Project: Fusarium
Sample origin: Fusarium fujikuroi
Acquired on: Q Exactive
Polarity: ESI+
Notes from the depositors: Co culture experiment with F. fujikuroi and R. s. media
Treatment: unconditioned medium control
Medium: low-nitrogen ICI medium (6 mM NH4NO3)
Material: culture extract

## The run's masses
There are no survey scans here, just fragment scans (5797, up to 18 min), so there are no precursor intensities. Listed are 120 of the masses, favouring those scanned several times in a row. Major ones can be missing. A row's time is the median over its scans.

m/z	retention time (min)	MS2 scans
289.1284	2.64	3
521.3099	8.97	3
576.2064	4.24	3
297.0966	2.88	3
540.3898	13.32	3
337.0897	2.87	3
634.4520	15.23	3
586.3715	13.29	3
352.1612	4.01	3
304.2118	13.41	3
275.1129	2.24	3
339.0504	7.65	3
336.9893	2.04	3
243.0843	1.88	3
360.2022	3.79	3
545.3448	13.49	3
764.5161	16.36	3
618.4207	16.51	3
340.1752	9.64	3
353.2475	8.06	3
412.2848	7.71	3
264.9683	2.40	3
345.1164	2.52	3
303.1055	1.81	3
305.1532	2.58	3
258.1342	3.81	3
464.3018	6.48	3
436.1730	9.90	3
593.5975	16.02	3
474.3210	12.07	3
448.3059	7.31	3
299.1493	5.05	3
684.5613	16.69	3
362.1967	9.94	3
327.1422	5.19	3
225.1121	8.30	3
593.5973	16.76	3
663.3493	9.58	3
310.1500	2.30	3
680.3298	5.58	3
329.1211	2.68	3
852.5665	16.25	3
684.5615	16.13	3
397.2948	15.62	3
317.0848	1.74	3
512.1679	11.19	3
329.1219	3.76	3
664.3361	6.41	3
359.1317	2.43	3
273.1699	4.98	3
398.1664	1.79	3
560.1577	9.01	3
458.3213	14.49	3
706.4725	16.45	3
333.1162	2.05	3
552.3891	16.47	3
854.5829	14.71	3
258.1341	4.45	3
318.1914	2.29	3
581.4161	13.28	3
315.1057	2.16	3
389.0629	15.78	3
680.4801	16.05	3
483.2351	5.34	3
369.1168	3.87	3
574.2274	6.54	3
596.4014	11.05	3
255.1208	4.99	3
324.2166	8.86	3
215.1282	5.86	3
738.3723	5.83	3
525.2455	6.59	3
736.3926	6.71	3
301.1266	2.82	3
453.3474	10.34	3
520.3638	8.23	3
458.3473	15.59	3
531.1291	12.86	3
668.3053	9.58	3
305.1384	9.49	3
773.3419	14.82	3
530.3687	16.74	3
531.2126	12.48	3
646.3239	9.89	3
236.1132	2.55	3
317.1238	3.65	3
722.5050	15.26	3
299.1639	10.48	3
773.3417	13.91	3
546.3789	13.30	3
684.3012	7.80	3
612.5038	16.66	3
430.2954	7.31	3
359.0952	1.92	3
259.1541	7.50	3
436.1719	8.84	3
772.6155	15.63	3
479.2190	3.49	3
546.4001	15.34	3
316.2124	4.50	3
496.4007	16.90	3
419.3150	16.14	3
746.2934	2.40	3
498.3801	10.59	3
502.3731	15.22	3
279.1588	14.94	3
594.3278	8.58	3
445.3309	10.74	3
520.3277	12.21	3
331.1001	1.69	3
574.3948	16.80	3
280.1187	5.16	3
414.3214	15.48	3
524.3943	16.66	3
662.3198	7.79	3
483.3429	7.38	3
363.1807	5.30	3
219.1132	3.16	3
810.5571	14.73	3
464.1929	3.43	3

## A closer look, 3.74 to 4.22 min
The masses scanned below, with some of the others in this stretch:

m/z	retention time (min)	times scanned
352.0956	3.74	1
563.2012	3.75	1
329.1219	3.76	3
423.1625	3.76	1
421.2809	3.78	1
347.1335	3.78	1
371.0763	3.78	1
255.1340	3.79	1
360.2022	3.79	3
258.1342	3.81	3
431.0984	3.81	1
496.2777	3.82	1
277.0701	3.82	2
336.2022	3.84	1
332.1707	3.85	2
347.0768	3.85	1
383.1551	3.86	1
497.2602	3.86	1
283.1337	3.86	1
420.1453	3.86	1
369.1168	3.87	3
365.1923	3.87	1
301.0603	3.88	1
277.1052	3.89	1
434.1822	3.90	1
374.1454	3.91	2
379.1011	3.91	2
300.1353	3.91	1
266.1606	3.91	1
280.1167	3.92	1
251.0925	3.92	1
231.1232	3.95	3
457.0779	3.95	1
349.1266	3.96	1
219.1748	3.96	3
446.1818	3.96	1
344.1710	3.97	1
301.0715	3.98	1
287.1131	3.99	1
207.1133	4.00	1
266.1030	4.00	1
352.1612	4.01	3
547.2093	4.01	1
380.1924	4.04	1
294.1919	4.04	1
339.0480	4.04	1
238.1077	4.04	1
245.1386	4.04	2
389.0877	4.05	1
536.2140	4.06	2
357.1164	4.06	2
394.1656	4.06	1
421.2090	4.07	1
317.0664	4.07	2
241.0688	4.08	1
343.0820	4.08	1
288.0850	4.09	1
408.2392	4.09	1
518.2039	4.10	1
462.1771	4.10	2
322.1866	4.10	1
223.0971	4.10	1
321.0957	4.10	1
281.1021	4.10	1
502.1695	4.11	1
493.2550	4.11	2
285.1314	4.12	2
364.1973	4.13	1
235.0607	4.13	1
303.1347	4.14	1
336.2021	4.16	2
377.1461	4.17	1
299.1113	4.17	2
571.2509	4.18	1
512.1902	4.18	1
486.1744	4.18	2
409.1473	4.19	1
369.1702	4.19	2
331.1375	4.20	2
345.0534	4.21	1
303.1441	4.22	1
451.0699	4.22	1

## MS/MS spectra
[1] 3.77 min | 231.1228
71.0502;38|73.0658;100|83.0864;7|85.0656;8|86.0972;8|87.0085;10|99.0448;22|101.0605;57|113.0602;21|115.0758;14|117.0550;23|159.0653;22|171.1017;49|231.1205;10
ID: Tentative composition C11H19O5+.
Assigned peaks: m/z 71.0502 C4H7O+; m/z 73.0658 C4H9O+; m/z 83.0864 C6H11+; m/z 85.0656 C5H9O+; m/z 87.0085 C3H3O3+; m/z 99.0448 C5H7O2+; m/z 101.0605 C5H9O2+; m/z 113.0602 C6H9O2+; m/z 115.0758 C6H11O2+; m/z 117.0550 C5H9O3+; m/z 159.0653 C7H11O4+; m/z 171.1017 C9H15O3+

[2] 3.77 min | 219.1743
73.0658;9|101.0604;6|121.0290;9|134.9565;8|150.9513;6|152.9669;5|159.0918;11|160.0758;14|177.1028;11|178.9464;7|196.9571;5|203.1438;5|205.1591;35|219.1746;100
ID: Tentative composition C15H23O+. A better scan would help confirm this.

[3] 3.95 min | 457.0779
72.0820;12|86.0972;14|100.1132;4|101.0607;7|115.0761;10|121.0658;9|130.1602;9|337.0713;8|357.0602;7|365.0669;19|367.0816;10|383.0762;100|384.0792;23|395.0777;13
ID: By mass alone: 130.1602 C8H20N+, 121.0658 C8H9O+, 115.0761 C6H11O2+, 101.0607 C5H9O2+, 86.0972 C5H12N+, 72.0820 C4H10N+.

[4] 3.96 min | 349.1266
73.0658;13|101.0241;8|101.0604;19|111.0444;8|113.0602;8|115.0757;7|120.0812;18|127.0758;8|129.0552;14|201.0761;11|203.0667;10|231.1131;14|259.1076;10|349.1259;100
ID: By mass alone: 120.0812 C8H10N+, 101.0604 C5H9O2+, 101.0241 C4H5O3+, 73.0658 C4H9O+.

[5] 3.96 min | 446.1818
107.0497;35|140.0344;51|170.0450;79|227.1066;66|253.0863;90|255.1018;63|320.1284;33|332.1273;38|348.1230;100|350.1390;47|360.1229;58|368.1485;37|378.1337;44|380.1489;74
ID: Reads as calcium adduct ion (CaC17H32N3O8+).

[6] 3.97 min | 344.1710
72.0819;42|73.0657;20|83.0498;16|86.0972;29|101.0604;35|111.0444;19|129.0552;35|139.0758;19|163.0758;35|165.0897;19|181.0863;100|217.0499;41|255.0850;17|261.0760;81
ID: By mass alone: 129.0552 C6H9O3+, 101.0604 C5H9O2+, 86.0972 C5H12N+, 83.0498 C5H7O+, 73.0657 C4H9O+, 72.0819 C4H10N+.

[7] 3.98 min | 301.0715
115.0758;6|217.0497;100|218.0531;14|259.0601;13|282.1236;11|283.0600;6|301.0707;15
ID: Tentative composition C16H13O6+.
Assigned peaks: m/z 217.0497 C12H9O4+; m/z 259.0601 C14H11O5+; m/z 283.0600 C16H11O5+; m/z 301.0707 C16H13O6+ (precursor)

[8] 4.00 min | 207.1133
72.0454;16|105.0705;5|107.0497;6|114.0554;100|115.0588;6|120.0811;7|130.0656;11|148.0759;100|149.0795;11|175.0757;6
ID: [M+H]+ of C11H14N2O2; best candidate, uncertain: N-Acetylkynuramine, CC(=O)NCCC(=O)c1ccccc1N.
Assigned peaks: m/z 72.0454 C3H6NO+; m/z 105.0705 C8H9+; m/z 107.0497 C7H7O+; m/z 114.0554 C5H8NO2+; m/z 120.0811 C8H10N+; m/z 130.0656 C9H8N+; m/z 148.0759 C9H10NO+
Chance of each structure for C11H14N2O2 [M+H]+: 0.64 N-Acetylkynuramine, CC(=O)NCCC(=O)c1ccccc1N; 0.36 other

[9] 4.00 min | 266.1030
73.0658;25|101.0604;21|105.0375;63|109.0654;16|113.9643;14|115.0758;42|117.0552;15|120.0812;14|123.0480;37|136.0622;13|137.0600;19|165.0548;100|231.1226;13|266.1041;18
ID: Tentative composition C13H16NO5+.
Assigned peaks: m/z 73.0658 C4H9O+; m/z 101.0604 C5H9O2+; m/z 109.0654 C7H9O+; m/z 115.0758 C6H11O2+; m/z 117.0552 C5H9O3+; m/z 120.0812 C8H10N+; m/z 137.0600 C8H9O2+; m/z 165.0548 C9H9O3+; m/z 266.1041 C13H16NO5+ (precursor)

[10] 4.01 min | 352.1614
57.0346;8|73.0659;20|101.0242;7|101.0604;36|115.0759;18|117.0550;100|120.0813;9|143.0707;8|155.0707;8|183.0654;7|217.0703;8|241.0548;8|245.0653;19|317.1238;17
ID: By mass alone: 120.0813 C8H10N+, 117.0550 C5H9O3+, 101.0604 C5H9O2+, 101.0242 C4H5O3+, 73.0659 C4H9O+, 57.0346 C3H5O+. Candidate ion formulas, none certain: C14H26NO9+, score 0.27.

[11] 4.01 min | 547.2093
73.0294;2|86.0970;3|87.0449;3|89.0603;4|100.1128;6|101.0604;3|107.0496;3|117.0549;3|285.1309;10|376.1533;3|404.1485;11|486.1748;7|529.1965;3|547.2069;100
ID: By mass alone: 117.0549 C5H9O3+, 101.0604 C5H9O2+, 100.1128 C6H14N+, 89.0603 C4H9O2+, 87.0449 C4H7O2+, 86.0970 C5H12N+, 73.0294 C3H5O2+. Candidate ion formulas, none certain: C27H35N2O8S+, score 0.14.

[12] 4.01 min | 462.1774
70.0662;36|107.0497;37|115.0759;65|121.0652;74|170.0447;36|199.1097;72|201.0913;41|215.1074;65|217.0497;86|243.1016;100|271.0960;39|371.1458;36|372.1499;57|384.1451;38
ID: By mass alone: 107.0497 C7H7O+, 70.0662 C4H8N+.

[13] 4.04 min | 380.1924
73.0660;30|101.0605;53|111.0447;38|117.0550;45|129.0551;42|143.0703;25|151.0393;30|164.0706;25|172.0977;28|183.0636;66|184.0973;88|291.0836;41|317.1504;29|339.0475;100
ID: Tentative composition C16H30NO9+. A better scan would help confirm this.
Assigned peaks: m/z 73.0660 C4H9O+; m/z 101.0605 C5H9O2+; m/z 111.0447 C6H7O2+; m/z 117.0550 C5H9O3+; m/z 129.0551 C6H9O3+; m/z 143.0703 C7H11O3+; m/z 151.0393 C8H7O3+; m/z 164.0706 C9H10NO2+; m/z 172.0977 C8H14NO3+; m/z 184.0973 C9H14NO3+

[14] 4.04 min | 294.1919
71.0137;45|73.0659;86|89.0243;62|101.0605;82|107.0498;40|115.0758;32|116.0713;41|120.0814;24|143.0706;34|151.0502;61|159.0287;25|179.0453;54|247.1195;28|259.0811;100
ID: By mass alone: 116.0713 C5H10NO2+, 101.0605 C5H9O2+, 89.0243 C3H5O3+, 73.0659 C4H9O+, 71.0137 C3H3O2+.

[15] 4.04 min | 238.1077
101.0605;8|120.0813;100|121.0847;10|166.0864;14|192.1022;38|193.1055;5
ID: C12H16NO4+; most likely C12H15NO4 as [M+H]+. No structure assigned. Likely class: Carboxylic acids and derivatives.
Assigned peaks: m/z 101.0605 C5H9O2+; m/z 120.0813 C8H10N+; m/z 166.0864 C9H12NO2+; m/z 192.1022 C11H14NO2+

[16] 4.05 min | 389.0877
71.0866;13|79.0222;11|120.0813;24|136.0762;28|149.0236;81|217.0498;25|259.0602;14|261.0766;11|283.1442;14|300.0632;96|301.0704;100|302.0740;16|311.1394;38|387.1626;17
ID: By mass alone: 120.0813 C8H10N+, 71.0866 C5H11+.

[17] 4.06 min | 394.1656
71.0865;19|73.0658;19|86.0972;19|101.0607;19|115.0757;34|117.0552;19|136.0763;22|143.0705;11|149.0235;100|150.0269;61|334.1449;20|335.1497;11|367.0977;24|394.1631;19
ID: Neutral losses: C2H4O2 to 334.1449. By mass alone: 117.0552 C5H9O3+, 101.0607 C5H9O2+, 86.0972 C5H12N+, 73.0658 C4H9O+, 71.0865 C5H11+.

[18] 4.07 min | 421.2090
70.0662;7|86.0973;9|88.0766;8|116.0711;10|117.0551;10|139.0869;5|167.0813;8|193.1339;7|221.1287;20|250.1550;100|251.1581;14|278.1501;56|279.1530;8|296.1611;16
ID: By mass alone: 117.0551 C5H9O3+, 116.0711 C5H10NO2+, 88.0766 C4H10NO+, 86.0973 C5H12N+, 70.0662 C4H8N+.

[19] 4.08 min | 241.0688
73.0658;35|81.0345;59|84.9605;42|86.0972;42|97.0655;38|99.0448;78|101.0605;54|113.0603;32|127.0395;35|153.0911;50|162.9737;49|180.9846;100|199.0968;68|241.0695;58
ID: By mass alone: 113.0603 C6H9O2+, 101.0605 C5H9O2+, 99.0448 C5H7O2+, 97.0655 C6H9O+, 81.0345 C5H5O+, 73.0658 C4H9O+.

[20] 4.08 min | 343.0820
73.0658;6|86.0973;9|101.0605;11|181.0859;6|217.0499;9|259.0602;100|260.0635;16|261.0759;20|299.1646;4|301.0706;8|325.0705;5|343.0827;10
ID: Tentative composition C18H15O7+.
Assigned peaks: m/z 217.0499 C12H9O4+; m/z 259.0602 C14H11O5+; m/z 261.0759 C14H13O5+; m/z 301.0706 C16H13O6+; m/z 325.0705 C18H13O6+; m/z 343.0827 C18H15O7+ (precursor)
Chance of each structure for C18H14O7 [M+H]+: 0.16 CC(=O)c1c(Cc2cc(O)cc(=O)o2)cc2cc(O)cc(O)c2c1O; 0.03 CC(=O)Cc1cc(=O)c2c(Cc3cc(O)cc(=O)o3)cc(O)cc2o1 (in silico); 0.81 other

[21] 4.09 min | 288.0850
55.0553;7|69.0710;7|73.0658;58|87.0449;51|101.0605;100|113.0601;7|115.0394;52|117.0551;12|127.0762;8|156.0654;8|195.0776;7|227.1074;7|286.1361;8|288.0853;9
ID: By mass alone: 127.0762 C7H11O2+, 117.0551 C5H9O3+, 115.0394 C5H7O3+, 101.0605 C5H9O2+, 87.0449 C4H7O2+, 73.0658 C4H9O+, 69.0710 C5H9+, 55.0553 C4H7+. Candidate ion formulas, none certain: C15H14NO5+, score 0.30.

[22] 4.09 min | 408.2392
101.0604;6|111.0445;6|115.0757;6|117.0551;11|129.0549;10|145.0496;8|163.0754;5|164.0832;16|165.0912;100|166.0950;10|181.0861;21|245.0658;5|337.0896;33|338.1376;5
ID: C22H34NO6+; most likely C22H30O6 as [M+NH4]+. No structure assigned.
Assigned peaks: m/z 101.0604 C5H9O2+; m/z 111.0445 C6H7O2+; m/z 115.0757 C6H11O2+; m/z 117.0551 C5H9O3+; m/z 129.0549 C6H9O3+; m/z 145.0496 C6H9O4+; m/z 163.0754 C10H11O2+; m/z 164.0832 C10H12O2+•; m/z 165.0912 C10H13O2+; m/z 181.0861 C10H13O3+

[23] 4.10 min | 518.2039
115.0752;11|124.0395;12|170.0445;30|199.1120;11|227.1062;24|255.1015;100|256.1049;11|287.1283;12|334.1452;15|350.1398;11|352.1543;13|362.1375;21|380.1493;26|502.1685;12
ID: Candidate ion formulas, none certain: C26H32NO10+, score 0.22.

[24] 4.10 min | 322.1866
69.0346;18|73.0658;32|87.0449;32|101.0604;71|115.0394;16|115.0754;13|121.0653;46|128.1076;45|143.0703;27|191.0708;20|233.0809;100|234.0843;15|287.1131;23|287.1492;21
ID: Tentative composition C14H28NO7+. This spectrum alone may not be enough to confirm it.
Assigned peaks: m/z 69.0346 C4H5O+; m/z 73.0658 C4H9O+; m/z 87.0449 C4H7O2+; m/z 101.0604 C5H9O2+; m/z 115.0394 C5H7O3+; m/z 115.0754 C6H11O2+; m/z 121.0653 C8H9O+; m/z 143.0703 C7H11O3+; m/z 191.0708 C11H11O3+; m/z 287.1492 C14H23O6+

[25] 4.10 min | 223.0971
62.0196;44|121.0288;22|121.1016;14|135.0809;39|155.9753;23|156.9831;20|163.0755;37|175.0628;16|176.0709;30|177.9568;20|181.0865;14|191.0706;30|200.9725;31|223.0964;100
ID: Tentative composition C12H15O4+.
Assigned peaks: m/z 121.0288 C7H5O2+; m/z 121.1016 C9H13+; m/z 135.0809 C9H11O+; m/z 163.0755 C10H11O2+; m/z 181.0865 C10H13O3+; m/z 191.0706 C11H11O3+; m/z 223.0964 C12H15O4+ (precursor)

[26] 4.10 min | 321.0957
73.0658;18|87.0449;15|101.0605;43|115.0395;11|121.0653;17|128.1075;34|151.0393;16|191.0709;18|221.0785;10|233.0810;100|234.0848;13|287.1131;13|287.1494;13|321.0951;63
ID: By mass alone: 115.0395 C5H7O3+, 101.0605 C5H9O2+, 87.0449 C4H7O2+, 73.0658 C4H9O+. Candidate ion formulas, none certain: C10H18N4O6P+, score 0.12.

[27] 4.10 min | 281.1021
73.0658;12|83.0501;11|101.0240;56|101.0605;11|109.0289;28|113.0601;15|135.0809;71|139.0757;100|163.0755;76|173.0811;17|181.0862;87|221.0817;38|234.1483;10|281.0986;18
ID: Ion formula C14H17O6+; adduct and structure open.
Assigned peaks: m/z 73.0658 C4H9O+; m/z 83.0501 C5H7O+; m/z 101.0240 C4H5O3+; m/z 101.0605 C5H9O2+; m/z 109.0289 C6H5O2+; m/z 113.0601 C6H9O2+; m/z 135.0809 C9H11O+; m/z 139.0757 C8H11O2+; m/z 163.0755 C10H11O2+; m/z 173.0811 C8H13O4+; m/z 181.0862 C10H13O3+; m/z 221.0817 C12H13O4+

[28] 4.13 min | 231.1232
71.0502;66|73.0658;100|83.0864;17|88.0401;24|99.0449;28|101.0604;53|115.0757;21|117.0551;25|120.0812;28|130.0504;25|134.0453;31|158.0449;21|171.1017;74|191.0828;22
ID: Neutral losses: C2H4O2 to 171.1017. By mass alone: 120.0812 C8H10N+, 117.0551 C5H9O3+, 101.0604 C5H9O2+, 99.0449 C5H7O2+, 83.0864 C6H11+, 73.0658 C4H9O+, 71.0502 C4H7O+.

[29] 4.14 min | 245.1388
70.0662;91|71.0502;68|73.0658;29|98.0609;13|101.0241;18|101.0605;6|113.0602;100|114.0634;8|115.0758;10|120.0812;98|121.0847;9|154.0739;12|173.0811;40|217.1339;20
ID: By mass alone: 120.0812 C8H10N+, 101.0605 C5H9O2+, 101.0241 C4H5O3+, 98.0609 C5H8NO+, 73.0658 C4H9O+, 71.0502 C4H7O+, 70.0662 C4H8N+.

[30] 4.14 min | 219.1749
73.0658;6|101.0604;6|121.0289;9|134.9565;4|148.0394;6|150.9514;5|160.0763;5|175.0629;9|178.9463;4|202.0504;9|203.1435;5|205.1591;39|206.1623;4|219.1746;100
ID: Tentative composition C15H23O+.

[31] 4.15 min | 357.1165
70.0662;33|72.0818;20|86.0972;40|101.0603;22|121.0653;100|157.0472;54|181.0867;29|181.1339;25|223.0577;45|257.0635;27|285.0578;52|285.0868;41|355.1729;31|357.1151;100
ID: Neutral losses: C6H8O6 to 181.0867. By mass alone: 101.0603 C5H9O2+, 86.0972 C5H12N+, 72.0818 C4H10N+, 70.0662 C4H8N+.

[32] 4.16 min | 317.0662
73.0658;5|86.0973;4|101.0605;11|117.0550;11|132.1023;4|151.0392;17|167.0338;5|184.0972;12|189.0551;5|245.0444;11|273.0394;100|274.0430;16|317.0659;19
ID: Tentative composition C16H13O7+.
Assigned peaks: m/z 151.0392 C8H7O3+; m/z 167.0338 C8H7O4+; m/z 189.0551 C11H9O3+; m/z 245.0444 C13H9O5+; m/z 273.0394 C14H9O6+; m/z 317.0659 C16H13O7+ (precursor)

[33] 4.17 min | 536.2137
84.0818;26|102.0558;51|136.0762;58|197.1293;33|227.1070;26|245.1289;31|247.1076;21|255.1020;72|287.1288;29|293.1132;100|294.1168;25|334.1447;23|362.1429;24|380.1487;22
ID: By mass alone: 102.0558 C4H8NO2+, 84.0818 C5H10N+.

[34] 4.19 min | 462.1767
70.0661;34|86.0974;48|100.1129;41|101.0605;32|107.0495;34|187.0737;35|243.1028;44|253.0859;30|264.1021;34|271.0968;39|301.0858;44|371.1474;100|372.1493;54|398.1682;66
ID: By mass alone: 101.0605 C5H9O2+, 100.1129 C6H14N+, 86.0974 C5H12N+, 70.0661 C4H8N+.

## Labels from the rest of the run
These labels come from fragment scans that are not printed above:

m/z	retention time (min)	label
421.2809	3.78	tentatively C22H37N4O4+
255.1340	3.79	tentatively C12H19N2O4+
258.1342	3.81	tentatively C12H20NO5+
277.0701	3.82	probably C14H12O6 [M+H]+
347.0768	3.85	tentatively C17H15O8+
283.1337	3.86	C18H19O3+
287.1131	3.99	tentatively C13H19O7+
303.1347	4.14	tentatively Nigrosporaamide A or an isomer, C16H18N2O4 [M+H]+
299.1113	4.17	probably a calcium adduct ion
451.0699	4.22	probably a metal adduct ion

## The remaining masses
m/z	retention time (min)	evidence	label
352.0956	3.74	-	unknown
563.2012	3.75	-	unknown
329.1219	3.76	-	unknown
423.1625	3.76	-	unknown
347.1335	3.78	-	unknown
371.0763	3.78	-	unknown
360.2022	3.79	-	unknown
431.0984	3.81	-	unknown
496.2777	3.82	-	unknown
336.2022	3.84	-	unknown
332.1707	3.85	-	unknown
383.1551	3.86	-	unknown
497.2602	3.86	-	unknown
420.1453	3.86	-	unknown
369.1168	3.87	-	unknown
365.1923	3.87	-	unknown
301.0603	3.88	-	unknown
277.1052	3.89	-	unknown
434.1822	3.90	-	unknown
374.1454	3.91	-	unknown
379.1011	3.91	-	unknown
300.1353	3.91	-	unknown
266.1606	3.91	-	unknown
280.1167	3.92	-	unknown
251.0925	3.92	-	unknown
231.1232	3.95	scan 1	tentatively C11H19O5+
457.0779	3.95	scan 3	unknown
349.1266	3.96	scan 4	unknown
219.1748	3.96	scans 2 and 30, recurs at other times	tentatively C15H23O+ (perhaps background, or a peak's tail)
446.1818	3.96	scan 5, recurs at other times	probably a calcium adduct ion (perhaps background, or a peak's tail)
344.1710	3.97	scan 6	unknown
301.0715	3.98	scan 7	tentatively C16H13O6+
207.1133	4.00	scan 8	tentatively N-Acetylkynuramine, C11H14N2O2 [M+H]+
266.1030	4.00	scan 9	tentatively C13H16NO5+
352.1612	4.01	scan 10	unknown
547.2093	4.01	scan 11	unknown
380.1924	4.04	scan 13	tentatively C16H30NO9+
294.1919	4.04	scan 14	unknown
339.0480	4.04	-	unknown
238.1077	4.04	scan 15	probably C12H15NO4 [M+H]+
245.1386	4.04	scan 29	unknown
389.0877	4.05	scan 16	unknown
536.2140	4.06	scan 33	unknown
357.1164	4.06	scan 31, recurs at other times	unknown (perhaps background, or a peak's tail)
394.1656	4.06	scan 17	unknown
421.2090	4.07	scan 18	unknown
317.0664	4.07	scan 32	tentatively C16H13O7+
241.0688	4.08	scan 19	unknown
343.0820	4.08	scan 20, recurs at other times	tentatively C18H15O7+ (perhaps background, or a peak's tail)
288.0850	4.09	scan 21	unknown
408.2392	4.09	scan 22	probably C22H30O6 [M+NH4]+
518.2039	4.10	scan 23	unknown
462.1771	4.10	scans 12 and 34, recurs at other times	unknown (perhaps background, or a peak's tail)
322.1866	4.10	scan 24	tentatively C14H28NO7+
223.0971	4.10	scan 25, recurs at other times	tentatively C12H15O4+ (perhaps background, or a peak's tail)
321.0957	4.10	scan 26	unknown
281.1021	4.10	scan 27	C14H17O6+
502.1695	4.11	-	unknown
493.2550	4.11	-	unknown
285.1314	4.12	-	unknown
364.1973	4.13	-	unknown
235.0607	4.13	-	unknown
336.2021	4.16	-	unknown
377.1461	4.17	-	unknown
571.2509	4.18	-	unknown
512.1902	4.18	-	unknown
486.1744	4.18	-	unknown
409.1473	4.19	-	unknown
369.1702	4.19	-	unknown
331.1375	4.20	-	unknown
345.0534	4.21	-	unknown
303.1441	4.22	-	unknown